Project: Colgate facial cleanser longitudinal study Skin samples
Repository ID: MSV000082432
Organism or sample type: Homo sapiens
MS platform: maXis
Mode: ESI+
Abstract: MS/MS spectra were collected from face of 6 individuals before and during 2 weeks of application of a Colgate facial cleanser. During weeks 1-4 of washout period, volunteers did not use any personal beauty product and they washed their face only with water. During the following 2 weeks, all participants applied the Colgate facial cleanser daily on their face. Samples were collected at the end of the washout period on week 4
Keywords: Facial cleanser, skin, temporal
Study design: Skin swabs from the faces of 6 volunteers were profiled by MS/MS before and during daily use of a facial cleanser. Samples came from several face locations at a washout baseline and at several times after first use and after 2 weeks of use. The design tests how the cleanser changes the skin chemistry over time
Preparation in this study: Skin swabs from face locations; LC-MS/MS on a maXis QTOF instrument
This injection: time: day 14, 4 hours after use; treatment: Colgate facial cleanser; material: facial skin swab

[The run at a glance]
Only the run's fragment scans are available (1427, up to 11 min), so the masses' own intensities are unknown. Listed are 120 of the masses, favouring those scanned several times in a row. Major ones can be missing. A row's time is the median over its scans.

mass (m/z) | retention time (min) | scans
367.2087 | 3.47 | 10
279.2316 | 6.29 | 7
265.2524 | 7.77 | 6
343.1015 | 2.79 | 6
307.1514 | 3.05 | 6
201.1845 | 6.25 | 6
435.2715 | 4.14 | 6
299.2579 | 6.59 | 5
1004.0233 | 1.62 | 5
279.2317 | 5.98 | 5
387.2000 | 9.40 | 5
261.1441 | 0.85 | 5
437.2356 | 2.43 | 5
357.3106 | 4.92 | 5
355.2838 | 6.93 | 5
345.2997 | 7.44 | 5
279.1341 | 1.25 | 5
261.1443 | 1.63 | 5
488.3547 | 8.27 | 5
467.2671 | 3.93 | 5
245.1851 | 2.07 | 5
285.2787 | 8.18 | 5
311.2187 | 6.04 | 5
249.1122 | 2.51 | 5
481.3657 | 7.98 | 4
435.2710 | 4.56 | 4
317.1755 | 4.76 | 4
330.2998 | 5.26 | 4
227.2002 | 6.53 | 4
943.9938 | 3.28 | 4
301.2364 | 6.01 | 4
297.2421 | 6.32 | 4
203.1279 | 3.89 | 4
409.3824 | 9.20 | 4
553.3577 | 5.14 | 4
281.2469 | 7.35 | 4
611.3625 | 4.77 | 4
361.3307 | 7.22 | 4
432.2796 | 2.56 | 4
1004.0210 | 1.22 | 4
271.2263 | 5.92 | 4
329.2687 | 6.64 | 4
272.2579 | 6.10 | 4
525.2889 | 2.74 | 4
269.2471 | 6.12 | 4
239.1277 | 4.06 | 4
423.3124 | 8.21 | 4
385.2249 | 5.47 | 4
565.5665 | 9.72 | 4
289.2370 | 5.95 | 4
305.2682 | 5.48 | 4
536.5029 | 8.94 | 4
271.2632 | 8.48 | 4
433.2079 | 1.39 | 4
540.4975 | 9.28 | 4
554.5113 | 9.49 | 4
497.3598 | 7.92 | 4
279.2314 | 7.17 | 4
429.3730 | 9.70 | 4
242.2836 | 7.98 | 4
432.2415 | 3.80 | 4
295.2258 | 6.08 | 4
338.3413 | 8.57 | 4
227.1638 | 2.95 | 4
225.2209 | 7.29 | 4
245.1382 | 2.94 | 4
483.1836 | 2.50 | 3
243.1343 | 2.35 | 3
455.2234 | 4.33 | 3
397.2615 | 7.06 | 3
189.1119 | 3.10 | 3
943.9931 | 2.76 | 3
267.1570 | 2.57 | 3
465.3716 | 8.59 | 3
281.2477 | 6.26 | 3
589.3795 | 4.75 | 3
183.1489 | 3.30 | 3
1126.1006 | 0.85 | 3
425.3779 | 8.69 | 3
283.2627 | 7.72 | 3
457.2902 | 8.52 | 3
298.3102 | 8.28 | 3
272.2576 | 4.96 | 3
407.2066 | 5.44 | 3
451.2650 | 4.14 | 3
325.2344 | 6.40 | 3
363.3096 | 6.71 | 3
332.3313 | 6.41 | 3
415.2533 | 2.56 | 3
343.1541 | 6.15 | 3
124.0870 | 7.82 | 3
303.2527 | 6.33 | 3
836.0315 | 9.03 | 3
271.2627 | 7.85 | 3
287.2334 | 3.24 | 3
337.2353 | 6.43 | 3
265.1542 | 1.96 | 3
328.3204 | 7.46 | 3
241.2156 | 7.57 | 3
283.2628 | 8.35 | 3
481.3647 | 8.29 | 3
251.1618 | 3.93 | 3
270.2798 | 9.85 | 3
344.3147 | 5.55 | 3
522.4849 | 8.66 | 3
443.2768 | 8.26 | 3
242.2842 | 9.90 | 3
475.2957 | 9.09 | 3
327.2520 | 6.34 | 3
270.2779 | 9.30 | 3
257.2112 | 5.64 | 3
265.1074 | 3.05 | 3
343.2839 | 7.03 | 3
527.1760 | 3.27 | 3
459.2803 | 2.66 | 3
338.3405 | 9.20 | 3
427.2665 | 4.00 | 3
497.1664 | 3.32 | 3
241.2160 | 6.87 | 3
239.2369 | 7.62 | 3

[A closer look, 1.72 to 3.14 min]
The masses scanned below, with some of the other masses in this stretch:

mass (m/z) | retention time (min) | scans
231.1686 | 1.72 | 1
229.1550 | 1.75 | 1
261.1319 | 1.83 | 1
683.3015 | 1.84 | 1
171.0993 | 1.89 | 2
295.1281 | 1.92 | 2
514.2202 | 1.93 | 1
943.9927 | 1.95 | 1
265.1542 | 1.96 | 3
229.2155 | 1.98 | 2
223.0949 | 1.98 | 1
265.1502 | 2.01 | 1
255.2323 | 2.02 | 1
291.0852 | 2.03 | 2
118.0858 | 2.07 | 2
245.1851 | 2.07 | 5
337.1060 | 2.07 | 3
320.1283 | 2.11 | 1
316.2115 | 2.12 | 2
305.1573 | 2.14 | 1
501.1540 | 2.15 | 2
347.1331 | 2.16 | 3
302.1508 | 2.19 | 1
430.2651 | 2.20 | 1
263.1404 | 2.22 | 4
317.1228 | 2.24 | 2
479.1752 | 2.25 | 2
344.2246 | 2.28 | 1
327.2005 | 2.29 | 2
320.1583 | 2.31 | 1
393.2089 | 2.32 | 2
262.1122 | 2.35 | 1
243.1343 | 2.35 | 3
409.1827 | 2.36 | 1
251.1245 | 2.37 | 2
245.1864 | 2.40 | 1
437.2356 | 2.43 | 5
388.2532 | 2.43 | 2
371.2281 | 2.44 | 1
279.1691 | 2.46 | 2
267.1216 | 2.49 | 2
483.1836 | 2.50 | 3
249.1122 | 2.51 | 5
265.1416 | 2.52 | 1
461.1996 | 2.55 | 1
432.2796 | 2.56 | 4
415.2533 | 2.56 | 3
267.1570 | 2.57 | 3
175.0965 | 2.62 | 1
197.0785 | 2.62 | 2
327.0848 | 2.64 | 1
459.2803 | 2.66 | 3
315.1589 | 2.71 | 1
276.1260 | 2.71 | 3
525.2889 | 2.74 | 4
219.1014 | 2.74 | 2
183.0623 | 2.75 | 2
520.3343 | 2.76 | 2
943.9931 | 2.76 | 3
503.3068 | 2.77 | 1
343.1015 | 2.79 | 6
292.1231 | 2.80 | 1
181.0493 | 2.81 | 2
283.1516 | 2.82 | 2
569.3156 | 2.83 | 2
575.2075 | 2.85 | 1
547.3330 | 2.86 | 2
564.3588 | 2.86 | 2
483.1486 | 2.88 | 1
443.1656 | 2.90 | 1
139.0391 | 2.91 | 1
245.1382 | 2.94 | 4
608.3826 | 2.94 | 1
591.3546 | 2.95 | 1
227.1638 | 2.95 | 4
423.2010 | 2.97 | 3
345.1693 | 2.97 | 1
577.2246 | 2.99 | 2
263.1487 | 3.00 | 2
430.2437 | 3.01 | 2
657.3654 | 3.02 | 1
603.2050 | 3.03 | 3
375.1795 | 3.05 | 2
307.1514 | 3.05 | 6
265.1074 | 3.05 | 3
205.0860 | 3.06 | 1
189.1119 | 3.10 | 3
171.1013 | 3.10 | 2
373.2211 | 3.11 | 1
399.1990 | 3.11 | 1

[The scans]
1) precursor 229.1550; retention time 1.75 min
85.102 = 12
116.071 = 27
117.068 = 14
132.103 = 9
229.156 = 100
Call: C11H21N2O3+; most likely C11H20N2O3 as [M+H]+. No structure assigned. (p = 0.89). Class: Carboxylic acids and derivatives. A better scan would help confirm this.
Peak assignments: 229.156: C11H21N2O3+ (precursor); 116.071: C5H10NO2+; 85.102: C6H13+

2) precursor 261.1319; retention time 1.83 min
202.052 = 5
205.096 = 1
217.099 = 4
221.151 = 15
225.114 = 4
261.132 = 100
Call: Ion formula probably C10H22NaO6+. This ion alone may not settle the call.

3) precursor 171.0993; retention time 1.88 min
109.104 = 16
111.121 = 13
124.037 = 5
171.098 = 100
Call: Ion formula probably C7H16NaO3+. A better scan would help confirm this.

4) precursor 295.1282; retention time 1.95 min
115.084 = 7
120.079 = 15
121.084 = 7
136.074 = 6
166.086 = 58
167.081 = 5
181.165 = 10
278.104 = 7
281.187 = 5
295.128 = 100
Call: Tentatively Glutamylphenylalanine, NC(CCC(=O)NC(Cc1ccccc1)C(=O)O)C(=O)O or a related isomer (C14H18N2O5, [M+H]+). (p = 0.65). Class: Carboxylic acids and derivatives.
Peak assignments: 295.128: C14H19N2O5+ (precursor); 278.104: C14H16NO5+; 167.081: C8H11N2O2+; 166.086: C9H12NO2+; 136.074: C8H10NO+
Possible structures for C14H18N2O5 [M+H]+ (probability): Glutamylphenylalanine, NC(CCC(=O)NC(Cc1ccccc1)C(=O)O)C(=O)O, p=0.43; 4-amino-4-[(1-carboxy-2-phenylethyl)carbamoyl]butanoic acid, NC(CCC(=O)O)C(=O)NC(Cc1ccccc1)C(=O)O, p=0.04; something else, p=0.53

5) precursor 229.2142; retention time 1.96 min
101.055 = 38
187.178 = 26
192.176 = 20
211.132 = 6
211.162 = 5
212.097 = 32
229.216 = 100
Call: Ion formula probably C14H29O2+. A better scan would help confirm this.

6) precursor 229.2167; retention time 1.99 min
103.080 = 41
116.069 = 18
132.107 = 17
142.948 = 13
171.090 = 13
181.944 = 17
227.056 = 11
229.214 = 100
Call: Ion formula probably C14H29O2+. A better scan would help confirm this.

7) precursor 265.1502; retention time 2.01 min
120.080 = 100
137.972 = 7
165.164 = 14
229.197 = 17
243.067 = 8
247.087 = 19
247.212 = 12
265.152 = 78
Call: No confident match or formula.

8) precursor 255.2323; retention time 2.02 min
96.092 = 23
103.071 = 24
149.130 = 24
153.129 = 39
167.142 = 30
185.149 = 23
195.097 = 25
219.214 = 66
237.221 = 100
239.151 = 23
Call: C16H31O2+; most likely C16H30O2 as [M+H]+. No structure assigned.

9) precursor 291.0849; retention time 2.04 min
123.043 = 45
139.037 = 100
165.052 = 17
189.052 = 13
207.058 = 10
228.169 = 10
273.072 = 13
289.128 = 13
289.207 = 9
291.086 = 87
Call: C15H15O6+; most likely C15H14O6 as [M+H]+. No structure assigned. Some main peaks are unassigned, so the spectrum may be mixed.

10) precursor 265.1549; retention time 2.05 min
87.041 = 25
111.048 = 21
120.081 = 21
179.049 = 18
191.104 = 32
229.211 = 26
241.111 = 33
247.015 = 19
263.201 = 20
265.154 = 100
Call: Ion formula C14H21N2O3+; adduct and structure open. A better scan would help confirm this. Some main peaks are unassigned, so the spectrum may be mixed.

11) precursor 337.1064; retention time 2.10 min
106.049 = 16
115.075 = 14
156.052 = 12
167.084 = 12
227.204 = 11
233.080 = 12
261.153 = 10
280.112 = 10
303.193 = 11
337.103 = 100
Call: Ion formula probably C18H18NaO5+. This ion alone may not settle the call.

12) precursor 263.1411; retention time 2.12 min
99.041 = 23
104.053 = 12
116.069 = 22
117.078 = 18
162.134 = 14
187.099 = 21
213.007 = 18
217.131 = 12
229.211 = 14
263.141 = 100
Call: Ion formula probably C11H23N2O3S+. This spectrum alone may not be enough to confirm it.

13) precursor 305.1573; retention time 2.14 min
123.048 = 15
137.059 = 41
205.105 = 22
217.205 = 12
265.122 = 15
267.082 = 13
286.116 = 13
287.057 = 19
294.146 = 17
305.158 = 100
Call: Ion formula C12H26NaO7+; adduct and structure open. This ion alone may not settle the call.

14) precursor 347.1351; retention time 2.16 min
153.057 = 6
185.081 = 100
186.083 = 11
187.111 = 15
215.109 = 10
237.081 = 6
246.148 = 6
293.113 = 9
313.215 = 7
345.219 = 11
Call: C15H23O9+; most likely C15H22O9 as [M+H]+. No structure assigned. A better scan would help confirm this. (p = 0.90).
Peak assignments: 187.111: C13H15O+; 185.081: C9H13O4+

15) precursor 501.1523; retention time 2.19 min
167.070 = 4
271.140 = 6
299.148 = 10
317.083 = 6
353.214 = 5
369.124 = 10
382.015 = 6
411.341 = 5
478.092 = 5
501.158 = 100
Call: Ion formula probably C20H30NaO13+. A better scan would help confirm this.

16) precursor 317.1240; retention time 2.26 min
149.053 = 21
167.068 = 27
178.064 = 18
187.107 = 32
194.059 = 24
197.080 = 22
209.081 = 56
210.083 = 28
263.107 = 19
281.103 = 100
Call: Formula candidates: C15H17N4O4+ 0.13. Precursor loses 2 H2O to 281.103.

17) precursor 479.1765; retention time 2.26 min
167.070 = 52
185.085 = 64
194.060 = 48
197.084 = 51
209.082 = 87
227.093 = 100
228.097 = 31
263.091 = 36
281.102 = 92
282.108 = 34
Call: Ion formula C20H31O13+; adduct and structure open. A better scan would help confirm this.

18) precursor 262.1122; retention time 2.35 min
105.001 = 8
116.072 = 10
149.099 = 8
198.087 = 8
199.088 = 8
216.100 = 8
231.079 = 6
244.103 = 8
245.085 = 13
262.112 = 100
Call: Precursor loses NH3 to 245.085, H2O to 244.103.

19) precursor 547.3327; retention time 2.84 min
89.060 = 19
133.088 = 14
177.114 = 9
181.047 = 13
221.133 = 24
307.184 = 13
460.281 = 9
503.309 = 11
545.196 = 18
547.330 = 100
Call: Likely dodecaethylene glycol, OCCOCCOCCOCCOCCOCCOCCOCCOCCOCCOCCOCCO (C24H50O13, [M+H]+).

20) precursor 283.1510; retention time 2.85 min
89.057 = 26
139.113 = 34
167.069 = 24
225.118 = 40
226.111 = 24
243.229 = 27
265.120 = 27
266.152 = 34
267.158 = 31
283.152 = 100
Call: Ion formula probably C15H23O5+. A better scan would help confirm this. Some main peaks are unassigned, so the spectrum may be mixed.

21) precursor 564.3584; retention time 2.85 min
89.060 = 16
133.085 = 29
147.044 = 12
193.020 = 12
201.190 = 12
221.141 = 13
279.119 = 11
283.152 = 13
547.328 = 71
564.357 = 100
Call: Appears at about the same time as scan 19, and the two masses fit one molecule, C24H50O13, as [M+H]+ there and [M+NH4]+ here. Likely dodecaethylene glycol, OCCOCCOCCOCCOCCOCCOCCOCCOCCOCCOCCOCCO (C24H50O13, [M+NH4]+). (p = 0.83).
Peak assignments: 564.357: C24H54NO13+ (precursor); 547.328: C24H51O13+; 283.152: C15H23O5+; 147.044: C9H7O2+; 133.085: C6H13O3+ from *CCOCCOCCO; 89.060: C4H9O2+ from *CCOCCO
Possible structures for C24H50O13 [M+NH4]+ (probability): dodecaethylene glycol, OCCOCCOCCOCCOCCOCCOCCOCCOCCOCCOCCOCCO, p=0.83; something else, p=0.17

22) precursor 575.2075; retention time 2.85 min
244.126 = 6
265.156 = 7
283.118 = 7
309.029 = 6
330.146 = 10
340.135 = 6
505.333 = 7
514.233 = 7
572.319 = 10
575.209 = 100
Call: Ion formula probably C27H36NaO12+. A better scan would help confirm this.

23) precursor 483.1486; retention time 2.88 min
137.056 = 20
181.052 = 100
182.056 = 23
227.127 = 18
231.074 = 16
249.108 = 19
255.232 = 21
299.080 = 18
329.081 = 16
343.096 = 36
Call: Ion formula C22H27O12+; adduct and structure open. A better scan would help confirm this. Some main peaks are unassigned, so the spectrum may be mixed.

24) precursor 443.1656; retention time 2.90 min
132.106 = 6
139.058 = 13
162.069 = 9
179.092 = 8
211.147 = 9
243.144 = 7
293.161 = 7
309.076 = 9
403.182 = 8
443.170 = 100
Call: Ion formula probably C22H28NaO8+. A better scan would help confirm this.

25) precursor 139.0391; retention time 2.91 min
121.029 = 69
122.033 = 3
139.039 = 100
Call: Ion formula probably C7H7O3+. A better scan would help confirm this. (p = 0.86).
Peak assignments: 139.039: C7H7O3+ (precursor); 121.029: C7H5O2+
Possible structures for C7H6O3 [M+H]+ (probability): Salicylic acid, O=C(O)c1ccccc1O, p=0.11; 6-hydroxy-5-oxocyclohexa-1,3-diene-1-carbaldehyde, O=CC1=CC=CC(=O)C1O, p=0.03; something else, p=0.86

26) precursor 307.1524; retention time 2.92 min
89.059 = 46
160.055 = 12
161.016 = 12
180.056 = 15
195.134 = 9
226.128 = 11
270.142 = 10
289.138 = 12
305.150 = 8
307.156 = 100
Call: Ion formula probably C17H23O5+. A better scan would help confirm this.

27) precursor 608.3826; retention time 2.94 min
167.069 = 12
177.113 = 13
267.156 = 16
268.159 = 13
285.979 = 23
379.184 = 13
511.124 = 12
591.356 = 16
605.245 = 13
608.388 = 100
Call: Ion formula probably C26H58NO14+. A better scan would help confirm this.

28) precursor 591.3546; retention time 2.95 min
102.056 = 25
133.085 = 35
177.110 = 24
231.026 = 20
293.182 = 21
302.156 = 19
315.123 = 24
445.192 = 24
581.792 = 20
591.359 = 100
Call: Ion formula probably C26H55O14+. A better scan would help confirm this. Some main peaks are unassigned, so the spectrum may be mixed.

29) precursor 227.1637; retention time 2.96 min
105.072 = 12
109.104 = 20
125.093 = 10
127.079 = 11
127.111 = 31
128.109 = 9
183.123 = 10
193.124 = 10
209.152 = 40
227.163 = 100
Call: C13H23O3+; most likely C13H22O3 as [M+H]+. No structure assigned.

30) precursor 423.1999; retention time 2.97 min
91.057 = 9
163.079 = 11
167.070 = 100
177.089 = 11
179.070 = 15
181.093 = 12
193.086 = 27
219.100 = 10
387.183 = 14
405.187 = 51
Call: C22H31O8+; most likely C22H30O8 as [M+H]+. No structure assigned. (p = 0.81).
Peak assignments: 405.187: C22H29O7+; 219.100: C13H15O3+; 193.086: C11H13O3+; 179.070: C10H11O3+; 167.070: C9H11O3+
Possible structures for C22H30O8 [M+H]+ (probability): 5,5'-Dimethoxysecoisolariciresinol, COc1cc(CC(CO)C(CO)Cc2cc(OC)c(O)c(OC)c2)cc(OC)c1O, p=0.29; 1,4-bis(3,4,5-trimethoxyphenyl)butane-1,4-diol, COc1cc(C(O)CCC(O)c2cc(OC)c(OC)c(OC)c2)cc(OC)c1OC, p=0.05; something else, p=0.66

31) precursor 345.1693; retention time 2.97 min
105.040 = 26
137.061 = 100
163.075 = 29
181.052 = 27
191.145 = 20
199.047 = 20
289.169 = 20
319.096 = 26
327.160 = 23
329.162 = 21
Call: C20H25O5+; most likely C20H24O5 as [M+H]+. No structure assigned. Some main peaks are unassigned, so the spectrum may be mixed.

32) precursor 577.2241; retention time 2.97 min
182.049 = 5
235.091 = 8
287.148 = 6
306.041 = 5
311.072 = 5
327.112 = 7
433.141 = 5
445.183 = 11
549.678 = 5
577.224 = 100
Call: Ion formula probably C27H38NaO12+. A better scan would help confirm this.

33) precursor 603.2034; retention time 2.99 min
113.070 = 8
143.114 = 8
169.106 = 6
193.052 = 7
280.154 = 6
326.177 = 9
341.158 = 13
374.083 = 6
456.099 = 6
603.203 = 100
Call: Ion formula probably C28H36NaO13+. A better scan would help confirm this.

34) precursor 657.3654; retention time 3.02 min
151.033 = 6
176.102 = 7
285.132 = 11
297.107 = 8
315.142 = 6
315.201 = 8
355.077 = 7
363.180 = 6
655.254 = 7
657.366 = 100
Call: Ion formula probably C28H58NaO15+. This ion alone may not settle the call.

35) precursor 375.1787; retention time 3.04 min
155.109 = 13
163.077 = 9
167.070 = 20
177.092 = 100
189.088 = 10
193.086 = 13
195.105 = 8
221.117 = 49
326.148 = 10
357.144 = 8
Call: C21H27O6+; most likely C21H26O6 as [M+H]+. No structure assigned. (p = 0.74).
Peak assignments: 221.117: C13H17O3+; 193.086: C11H13O3+; 177.092: C11H13O2+; 167.070: C9H11O3+
Possible structures for C21H26O6 [M+H]+ (probability): Hexahydrocurcumin, COc1cc(CCC(=O)CC(O)CCc2ccc(O)c(OC)c2)ccc1O, p=0.16; CC=C(C)C(=O)OCC(=CC)C(=O)OCC=Cc1ccc(OC)c(OC)c1, p=0.06; C=CC(c1cc(OC)c(OC)c(OC)c1)c1cc(OC)c(OC)c(OC)c1, p=0.05; something else, p=0.73

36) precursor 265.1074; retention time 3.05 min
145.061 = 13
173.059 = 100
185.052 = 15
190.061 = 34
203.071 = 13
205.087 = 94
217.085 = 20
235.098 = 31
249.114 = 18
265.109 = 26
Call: Ion formula C14H17O5+; adduct and structure open. A better scan would help confirm this. (p = 0.97).
Peak assignments: 265.109: C14H17O5+ (precursor); 235.098: C13H15O4+; 217.085: C13H13O3+; 205.087: C12H13O3+; 203.071: C12H11O3+; 173.059: C11H9O2+

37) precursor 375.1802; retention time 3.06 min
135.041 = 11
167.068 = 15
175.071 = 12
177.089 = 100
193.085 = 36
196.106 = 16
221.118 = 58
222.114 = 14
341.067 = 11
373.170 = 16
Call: C21H27O6+; most likely C21H26O6 as [M+H]+. No structure assigned. A better scan would help confirm this. (p = 0.83).
Peak assignments: 221.118: C13H17O3+; 193.085: C11H13O3+; 177.089: C11H13O2+; 167.068: C9H11O3+

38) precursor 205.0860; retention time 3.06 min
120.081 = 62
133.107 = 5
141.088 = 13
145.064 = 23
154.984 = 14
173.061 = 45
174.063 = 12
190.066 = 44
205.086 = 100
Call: Precursor loses CH4O to 173.061, C2H4O2 to 145.064.

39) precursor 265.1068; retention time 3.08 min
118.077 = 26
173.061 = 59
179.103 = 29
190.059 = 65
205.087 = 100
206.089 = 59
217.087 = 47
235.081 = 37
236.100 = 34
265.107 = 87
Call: C14H17O5+; most likely C14H16O5 as [M+H]+. No structure assigned.

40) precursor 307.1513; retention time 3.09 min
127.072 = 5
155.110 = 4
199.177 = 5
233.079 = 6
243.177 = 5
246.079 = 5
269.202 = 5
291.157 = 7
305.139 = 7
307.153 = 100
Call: Ion formula probably C15H24NaO5+. A better scan would help confirm this.

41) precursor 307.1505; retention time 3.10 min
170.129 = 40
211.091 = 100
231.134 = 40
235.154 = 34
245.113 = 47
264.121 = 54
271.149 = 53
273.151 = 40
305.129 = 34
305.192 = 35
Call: Formula candidates: C12H23N2O7+ 0.11.

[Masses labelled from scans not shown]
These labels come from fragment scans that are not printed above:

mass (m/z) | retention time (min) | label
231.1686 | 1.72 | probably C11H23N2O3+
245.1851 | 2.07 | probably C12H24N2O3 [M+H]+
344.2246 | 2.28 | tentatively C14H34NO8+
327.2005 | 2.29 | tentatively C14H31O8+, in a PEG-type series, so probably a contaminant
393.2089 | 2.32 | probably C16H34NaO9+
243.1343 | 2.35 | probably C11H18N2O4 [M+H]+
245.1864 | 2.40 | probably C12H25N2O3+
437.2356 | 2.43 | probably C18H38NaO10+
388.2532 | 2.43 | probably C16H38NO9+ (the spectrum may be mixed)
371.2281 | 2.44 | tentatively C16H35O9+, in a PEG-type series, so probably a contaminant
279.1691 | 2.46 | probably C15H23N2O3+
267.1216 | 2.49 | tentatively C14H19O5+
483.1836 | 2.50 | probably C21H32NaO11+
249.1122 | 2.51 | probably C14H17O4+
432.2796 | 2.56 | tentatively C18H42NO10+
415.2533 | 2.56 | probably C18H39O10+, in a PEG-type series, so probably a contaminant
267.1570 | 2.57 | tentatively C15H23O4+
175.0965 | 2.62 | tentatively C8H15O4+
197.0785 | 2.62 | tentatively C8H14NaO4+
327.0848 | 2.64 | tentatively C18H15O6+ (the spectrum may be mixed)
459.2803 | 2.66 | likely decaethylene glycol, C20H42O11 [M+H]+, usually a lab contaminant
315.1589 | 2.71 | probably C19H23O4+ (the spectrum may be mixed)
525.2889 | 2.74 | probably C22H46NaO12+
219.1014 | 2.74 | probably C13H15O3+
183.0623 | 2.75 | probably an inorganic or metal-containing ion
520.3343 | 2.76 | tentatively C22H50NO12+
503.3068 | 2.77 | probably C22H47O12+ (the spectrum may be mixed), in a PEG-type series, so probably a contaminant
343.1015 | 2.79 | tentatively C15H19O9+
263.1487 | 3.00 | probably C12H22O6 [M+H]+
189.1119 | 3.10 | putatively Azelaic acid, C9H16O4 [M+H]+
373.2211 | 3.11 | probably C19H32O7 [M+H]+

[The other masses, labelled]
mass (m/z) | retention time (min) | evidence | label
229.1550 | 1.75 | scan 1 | probably C11H20N2O3 [M+H]+
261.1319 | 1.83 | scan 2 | tentatively C10H22NaO6+
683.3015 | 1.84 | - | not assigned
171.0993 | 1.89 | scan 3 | tentatively C7H16NaO3+
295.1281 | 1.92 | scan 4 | tentatively Glutamylphenylalanine or an isomer, C14H18N2O5 [M+H]+
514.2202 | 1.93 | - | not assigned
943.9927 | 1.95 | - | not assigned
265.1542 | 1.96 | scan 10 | probably C14H21N2O3+ (the spectrum may be mixed)
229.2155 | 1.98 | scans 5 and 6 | tentatively C14H29O2+
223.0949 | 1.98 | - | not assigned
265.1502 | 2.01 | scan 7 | not assigned
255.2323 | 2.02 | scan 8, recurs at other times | probably C16H30O2 [M+H]+ (perhaps background, or a peak's tail)
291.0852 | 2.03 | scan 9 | probably C15H14O6 [M+H]+ (the spectrum may be mixed)
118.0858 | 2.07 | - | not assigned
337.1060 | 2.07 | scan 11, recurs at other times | tentatively C18H18NaO5+ (perhaps background, or a peak's tail)
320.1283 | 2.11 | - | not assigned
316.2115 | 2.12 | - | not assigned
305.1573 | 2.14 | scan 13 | probably C12H26NaO7+
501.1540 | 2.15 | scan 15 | tentatively C20H30NaO13+
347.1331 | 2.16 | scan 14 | probably C15H22O9 [M+H]+
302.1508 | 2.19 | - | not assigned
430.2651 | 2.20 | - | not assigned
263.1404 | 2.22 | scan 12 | tentatively C11H23N2O3S+
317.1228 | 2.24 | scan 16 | not assigned
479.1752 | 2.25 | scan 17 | probably C20H31O13+
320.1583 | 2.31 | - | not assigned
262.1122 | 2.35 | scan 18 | not assigned
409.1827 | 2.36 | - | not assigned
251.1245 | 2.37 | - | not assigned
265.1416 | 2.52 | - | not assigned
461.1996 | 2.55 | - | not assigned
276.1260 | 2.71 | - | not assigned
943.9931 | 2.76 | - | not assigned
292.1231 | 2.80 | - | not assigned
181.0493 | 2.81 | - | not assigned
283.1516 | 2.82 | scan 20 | tentatively C15H23O5+ (the spectrum may be mixed)
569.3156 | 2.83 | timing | probably [M+Na]+ of the molecule that gives 547.3330 (likely dodecaethylene glycol), usually a lab contaminant
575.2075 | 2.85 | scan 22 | tentatively C27H36NaO12+
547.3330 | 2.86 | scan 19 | likely dodecaethylene glycol, C24H50O13 [M+H]+, usually a lab contaminant
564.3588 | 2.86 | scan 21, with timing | probably [M+NH4]+ of the molecule that gives 547.3330 (likely dodecaethylene glycol), usually a lab contaminant
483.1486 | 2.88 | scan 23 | probably C22H27O12+ (the spectrum may be mixed)
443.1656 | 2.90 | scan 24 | tentatively C22H28NaO8+
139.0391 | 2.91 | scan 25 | tentatively C7H7O3+
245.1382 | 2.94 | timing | probably [M+H-H2O]+ of the molecule that gives 263.1487 (C12H22O6)
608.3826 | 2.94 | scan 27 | tentatively C26H58NO14+
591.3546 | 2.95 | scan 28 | tentatively C26H55O14+ (the spectrum may be mixed)
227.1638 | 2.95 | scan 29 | probably C13H22O3 [M+H]+
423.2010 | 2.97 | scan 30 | probably C22H30O8 [M+H]+
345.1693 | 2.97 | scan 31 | probably C20H24O5 [M+H]+ (the spectrum may be mixed)
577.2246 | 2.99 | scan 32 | tentatively C27H38NaO12+
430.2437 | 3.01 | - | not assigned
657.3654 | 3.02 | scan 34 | tentatively C28H58NaO15+
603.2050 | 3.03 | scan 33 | tentatively C28H36NaO13+
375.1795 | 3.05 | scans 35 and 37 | probably C21H26O6 [M+H]+
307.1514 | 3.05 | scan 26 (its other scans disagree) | tentatively C17H23O5+
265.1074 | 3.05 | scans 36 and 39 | probably C14H16O5 [M+H]+
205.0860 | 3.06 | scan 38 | not assigned
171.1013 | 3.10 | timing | probably [M+H-H2O]+ of the molecule that gives 189.1119 (putatively Azelaic acid)
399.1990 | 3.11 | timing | probably [2M+Na]+ of the molecule that gives 189.1119 (putatively Azelaic acid)

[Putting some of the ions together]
- At 2.86 min, 3 masses probably come from one molecule, likely dodecaethylene glycol (C24H50O13), usually a lab contaminant: 547.3330 [M+H]+, 569.3156 [M+Na]+ and 564.3588 [M+NH4]+.
- At 3.00 min, 2 masses probably come from one molecule, C12H22O6: 263.1487 [M+H]+ and 245.1382 [M+H-H2O]+.
- At 3.10 min, 3 masses probably come from one molecule, putatively Azelaic acid (C9H16O4): 189.1119 [M+H]+, 171.1013 [M+H-H2O]+ and 399.1990 [2M+Na]+.